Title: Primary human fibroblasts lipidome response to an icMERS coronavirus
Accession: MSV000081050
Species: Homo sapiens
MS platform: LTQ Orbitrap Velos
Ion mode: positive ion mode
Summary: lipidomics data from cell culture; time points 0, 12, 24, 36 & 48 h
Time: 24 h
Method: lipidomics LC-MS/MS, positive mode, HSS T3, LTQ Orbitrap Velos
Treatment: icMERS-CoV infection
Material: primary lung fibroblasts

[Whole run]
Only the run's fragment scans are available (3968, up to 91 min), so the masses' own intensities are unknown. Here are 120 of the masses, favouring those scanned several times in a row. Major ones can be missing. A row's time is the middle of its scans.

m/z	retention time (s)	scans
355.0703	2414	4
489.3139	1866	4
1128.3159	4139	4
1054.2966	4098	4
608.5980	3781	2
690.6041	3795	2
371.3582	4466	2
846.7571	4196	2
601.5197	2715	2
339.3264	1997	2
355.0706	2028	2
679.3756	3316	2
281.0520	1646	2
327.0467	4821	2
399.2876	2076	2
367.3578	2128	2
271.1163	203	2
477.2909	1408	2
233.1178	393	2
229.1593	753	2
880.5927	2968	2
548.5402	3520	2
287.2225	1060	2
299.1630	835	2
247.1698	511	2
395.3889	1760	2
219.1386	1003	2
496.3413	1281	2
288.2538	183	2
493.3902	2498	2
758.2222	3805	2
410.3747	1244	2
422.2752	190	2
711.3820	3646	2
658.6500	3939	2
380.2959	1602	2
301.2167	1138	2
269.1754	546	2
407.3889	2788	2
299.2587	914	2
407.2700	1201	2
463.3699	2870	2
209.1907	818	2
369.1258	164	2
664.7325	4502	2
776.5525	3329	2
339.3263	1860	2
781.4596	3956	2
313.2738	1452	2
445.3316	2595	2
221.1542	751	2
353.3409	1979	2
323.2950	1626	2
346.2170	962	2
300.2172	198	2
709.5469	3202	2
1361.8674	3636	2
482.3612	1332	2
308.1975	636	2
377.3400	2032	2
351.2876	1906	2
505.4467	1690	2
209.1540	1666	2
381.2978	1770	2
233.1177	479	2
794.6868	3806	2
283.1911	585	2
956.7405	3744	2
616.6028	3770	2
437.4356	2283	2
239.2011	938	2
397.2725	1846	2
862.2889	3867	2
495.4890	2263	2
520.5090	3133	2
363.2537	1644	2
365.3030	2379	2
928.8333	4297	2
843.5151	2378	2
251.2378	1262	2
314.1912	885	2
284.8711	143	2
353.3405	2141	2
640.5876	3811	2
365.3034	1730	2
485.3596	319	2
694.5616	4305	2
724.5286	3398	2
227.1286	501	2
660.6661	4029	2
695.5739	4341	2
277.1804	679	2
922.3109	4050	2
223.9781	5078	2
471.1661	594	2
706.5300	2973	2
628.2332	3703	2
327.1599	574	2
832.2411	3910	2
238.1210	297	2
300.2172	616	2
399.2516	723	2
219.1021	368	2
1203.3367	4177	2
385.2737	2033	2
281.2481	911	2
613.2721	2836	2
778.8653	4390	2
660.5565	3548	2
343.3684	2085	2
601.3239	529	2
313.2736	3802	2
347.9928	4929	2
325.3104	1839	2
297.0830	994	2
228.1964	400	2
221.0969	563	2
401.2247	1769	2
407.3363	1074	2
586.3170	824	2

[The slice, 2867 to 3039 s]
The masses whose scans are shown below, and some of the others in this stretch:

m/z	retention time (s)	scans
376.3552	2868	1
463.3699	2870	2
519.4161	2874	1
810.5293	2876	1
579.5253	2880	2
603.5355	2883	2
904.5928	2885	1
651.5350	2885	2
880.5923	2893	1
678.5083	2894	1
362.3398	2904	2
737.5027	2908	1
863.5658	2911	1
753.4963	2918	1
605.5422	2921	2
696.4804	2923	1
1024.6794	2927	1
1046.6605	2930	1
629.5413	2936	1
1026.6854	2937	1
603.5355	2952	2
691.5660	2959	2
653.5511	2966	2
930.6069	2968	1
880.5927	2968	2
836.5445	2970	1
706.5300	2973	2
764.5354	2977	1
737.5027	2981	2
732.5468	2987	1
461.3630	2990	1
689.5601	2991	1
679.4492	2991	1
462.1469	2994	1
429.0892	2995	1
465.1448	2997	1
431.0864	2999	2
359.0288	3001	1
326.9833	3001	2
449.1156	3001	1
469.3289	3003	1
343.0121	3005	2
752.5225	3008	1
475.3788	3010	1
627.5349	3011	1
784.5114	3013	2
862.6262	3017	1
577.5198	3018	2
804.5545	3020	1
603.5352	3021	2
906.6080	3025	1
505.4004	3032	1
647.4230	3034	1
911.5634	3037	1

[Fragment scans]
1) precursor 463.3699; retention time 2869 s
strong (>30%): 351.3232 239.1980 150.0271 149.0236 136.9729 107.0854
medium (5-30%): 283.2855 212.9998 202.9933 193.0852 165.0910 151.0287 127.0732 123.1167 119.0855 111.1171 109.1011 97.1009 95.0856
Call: Fragments with one fitting formula: 123.1167 C9H15+, 109.1011 C8H13+, 107.0854 C8H11+, 97.1009 C7H13+, 95.0856 C7H11+. Formula: undetermined. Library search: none.

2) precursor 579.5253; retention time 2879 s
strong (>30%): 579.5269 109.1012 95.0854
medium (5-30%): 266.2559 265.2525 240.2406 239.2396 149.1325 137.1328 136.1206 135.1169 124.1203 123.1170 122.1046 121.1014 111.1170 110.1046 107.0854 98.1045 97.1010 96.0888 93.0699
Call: Fragments with one fitting formula: 123.1170 C9H15+, 121.1014 C9H13+, 109.1012 C8H13+, 97.1010 C7H13+, 95.0854 C7H11+. Tentative formulas, best first: C39H67N2O+, score 0.17. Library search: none.

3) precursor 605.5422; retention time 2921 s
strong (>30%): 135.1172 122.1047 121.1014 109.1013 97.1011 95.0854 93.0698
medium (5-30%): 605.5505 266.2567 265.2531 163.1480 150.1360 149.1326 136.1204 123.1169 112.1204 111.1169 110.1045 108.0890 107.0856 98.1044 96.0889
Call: Ion formula probably C39H71O4+.

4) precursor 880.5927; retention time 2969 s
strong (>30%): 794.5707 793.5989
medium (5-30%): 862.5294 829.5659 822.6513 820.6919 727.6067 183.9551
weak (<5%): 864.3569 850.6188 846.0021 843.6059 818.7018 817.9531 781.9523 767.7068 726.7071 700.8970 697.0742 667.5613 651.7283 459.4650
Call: A weak lead: PI 36:2, C45H83O13P, [M+NH4]+.

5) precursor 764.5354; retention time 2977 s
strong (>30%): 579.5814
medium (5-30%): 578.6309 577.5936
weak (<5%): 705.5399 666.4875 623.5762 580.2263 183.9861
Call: Ion formula probably C40H77NO10P+. The selected precursor is its M+2 isotope peak.

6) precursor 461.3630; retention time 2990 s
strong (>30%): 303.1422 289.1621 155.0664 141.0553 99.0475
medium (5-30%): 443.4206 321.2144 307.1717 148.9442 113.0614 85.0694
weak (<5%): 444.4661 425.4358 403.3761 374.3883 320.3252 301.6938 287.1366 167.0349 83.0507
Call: Ion formula C29H49O4+; adduct and structure open. This scan alone may not settle the call. Much of the strong signal is not assigned to this ion.

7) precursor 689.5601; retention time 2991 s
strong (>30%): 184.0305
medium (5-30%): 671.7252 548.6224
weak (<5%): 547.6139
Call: Ion formula probably C38H78N2O6P+.

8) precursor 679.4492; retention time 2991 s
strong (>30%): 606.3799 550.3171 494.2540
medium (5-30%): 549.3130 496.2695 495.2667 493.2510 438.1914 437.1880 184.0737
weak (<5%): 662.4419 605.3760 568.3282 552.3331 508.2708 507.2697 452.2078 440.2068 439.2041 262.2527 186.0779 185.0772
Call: Formula: undetermined. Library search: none.

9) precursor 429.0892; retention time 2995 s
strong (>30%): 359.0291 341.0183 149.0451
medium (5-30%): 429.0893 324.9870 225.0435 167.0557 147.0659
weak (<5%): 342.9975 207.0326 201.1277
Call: Likely siloxane background ion.

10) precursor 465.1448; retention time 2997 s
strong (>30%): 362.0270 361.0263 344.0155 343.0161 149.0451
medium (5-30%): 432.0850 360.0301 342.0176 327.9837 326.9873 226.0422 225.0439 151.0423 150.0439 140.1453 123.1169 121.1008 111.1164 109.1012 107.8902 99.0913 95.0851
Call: Fragments with one fitting formula: 123.1169 C9H15+, 111.1164 C8H15+, 109.1012 C8H13+, 99.0913 C5H11N2+, 95.0851 C7H11+. Formula: undetermined. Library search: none.

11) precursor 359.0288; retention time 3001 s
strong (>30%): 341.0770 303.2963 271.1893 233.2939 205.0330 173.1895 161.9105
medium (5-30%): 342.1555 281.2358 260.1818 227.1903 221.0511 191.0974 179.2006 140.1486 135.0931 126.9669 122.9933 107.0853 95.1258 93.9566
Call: Fragments with one fitting formula: 107.0853 C8H11+. Formula: undetermined. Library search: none.

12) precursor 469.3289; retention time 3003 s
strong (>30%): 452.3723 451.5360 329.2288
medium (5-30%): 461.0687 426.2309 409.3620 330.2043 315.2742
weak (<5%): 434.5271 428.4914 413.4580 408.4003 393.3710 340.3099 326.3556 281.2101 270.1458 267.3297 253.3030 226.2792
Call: Ion formula probably C28H46NaO4+. This scan alone may not settle the call.

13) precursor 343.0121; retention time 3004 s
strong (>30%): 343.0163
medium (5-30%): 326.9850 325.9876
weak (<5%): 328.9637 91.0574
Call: Likely inorganic or metal-containing ion.

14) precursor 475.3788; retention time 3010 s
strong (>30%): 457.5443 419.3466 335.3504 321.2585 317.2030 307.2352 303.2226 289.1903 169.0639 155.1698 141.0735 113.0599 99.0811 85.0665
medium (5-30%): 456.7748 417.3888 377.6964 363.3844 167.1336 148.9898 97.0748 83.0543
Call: Ion formula C30H51O4+; adduct and structure open. This scan alone may not settle the call. Much of the strong signal is not assigned to this ion.

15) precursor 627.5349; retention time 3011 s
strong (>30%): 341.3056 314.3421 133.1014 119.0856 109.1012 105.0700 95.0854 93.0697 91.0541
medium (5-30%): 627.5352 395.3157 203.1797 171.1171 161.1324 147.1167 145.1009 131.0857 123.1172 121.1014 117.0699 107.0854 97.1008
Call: Ion formula probably C41H71O4+.

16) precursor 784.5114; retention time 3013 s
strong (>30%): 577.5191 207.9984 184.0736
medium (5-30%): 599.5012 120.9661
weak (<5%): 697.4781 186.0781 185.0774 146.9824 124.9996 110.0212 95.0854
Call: Ion formula probably C40H76NNaO10P+.

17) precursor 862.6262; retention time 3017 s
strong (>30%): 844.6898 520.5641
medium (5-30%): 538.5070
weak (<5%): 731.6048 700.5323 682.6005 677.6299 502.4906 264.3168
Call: Ion formula probably C46H88NO13+. This scan alone may not settle the call. Much of the strong signal is not assigned to this ion.

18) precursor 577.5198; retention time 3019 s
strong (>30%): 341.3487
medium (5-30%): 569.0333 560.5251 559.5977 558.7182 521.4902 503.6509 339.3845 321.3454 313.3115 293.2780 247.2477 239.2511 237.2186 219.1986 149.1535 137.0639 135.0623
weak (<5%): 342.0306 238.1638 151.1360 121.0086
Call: Ion formula probably C37H69O4+. Much of the strong signal is not assigned to this ion.

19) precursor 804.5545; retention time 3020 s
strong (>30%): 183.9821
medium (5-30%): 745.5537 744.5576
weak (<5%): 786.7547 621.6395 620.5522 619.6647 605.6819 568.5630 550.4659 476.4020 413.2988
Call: Ion formula probably C46H79NO8P+. Much of the strong signal is not assigned to this ion.

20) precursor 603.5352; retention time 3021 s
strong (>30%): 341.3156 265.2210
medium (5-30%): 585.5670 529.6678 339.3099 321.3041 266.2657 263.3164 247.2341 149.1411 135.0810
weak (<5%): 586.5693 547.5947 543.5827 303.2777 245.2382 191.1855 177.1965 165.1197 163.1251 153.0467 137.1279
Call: Ion formula probably C39H71O4+. Much of the strong signal is not assigned to this ion.

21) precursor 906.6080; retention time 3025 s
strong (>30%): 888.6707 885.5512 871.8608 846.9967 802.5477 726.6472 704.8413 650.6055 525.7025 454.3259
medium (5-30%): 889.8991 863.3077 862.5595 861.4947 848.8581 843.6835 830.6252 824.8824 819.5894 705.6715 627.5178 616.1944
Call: Ion formula probably C47H89NO13P+. This scan alone may not settle the call. Much of the strong signal is not assigned to this ion.

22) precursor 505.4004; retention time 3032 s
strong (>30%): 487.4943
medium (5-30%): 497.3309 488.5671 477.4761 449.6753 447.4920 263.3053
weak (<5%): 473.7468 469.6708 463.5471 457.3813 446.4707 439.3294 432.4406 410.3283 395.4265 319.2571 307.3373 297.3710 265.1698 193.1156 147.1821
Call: Ion formula probably C30H53N2O4+. This scan alone may not settle the call. Much of the strong signal is not assigned to this ion.

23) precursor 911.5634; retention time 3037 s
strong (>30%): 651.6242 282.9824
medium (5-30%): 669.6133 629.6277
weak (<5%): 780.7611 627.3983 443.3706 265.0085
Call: Ion formula probably C47H85NaO13P+. This scan alone may not settle the call.

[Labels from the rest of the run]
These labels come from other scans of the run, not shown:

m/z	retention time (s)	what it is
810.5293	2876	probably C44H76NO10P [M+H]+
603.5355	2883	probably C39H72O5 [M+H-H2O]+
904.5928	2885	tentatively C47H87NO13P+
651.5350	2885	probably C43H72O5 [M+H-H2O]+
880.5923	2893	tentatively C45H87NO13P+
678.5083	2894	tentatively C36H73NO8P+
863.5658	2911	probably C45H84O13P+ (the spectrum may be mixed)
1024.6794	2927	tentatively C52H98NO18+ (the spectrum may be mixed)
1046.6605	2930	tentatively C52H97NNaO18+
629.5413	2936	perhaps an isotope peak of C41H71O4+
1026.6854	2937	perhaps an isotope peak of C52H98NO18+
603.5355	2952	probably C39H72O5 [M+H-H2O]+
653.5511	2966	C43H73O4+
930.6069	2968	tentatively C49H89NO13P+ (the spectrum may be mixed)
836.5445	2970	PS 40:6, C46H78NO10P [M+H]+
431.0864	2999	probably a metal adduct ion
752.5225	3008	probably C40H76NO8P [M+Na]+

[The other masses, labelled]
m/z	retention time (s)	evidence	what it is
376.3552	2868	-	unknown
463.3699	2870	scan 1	unknown
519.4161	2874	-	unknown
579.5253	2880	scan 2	unknown
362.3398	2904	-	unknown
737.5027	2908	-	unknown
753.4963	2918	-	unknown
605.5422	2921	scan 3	perhaps an isotope peak of C39H71O4+
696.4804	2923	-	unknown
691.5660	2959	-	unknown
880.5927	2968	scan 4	tentatively PI 36:2, C45H83O13P [M+NH4]+
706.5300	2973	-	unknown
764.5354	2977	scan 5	perhaps an isotope peak of C40H77NO10P+
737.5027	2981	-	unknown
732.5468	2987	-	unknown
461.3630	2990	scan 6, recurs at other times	probably C29H49O4+ (the spectrum may be mixed) (perhaps background, or a peak's tail)
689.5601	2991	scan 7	tentatively C38H78N2O6P+
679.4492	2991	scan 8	unknown
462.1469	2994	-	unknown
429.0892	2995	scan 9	probably a siloxane background ion
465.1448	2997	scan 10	unknown
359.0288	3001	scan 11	unknown
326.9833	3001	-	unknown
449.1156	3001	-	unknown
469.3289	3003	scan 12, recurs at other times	tentatively C28H46NaO4+ (perhaps background, or a peak's tail)
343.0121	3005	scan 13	probably an inorganic or metal-containing ion
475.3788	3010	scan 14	probably C30H51O4+ (the spectrum may be mixed)
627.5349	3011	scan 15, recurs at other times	tentatively C41H71O4+ (perhaps background, or a peak's tail)
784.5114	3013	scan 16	tentatively C40H76NNaO10P+
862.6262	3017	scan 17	tentatively C46H88NO13+ (the spectrum may be mixed)
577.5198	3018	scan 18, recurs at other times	tentatively C37H69O4+ (the spectrum may be mixed) (perhaps background, or a peak's tail)
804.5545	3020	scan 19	tentatively C46H79NO8P+ (the spectrum may be mixed)
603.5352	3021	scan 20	tentatively C39H71O4+ (the spectrum may be mixed)
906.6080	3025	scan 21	tentatively C47H89NO13P+ (the spectrum may be mixed)
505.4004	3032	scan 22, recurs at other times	tentatively C30H53N2O4+ (the spectrum may be mixed) (perhaps background, or a peak's tail)
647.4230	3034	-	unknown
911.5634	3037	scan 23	tentatively C47H85NaO13P+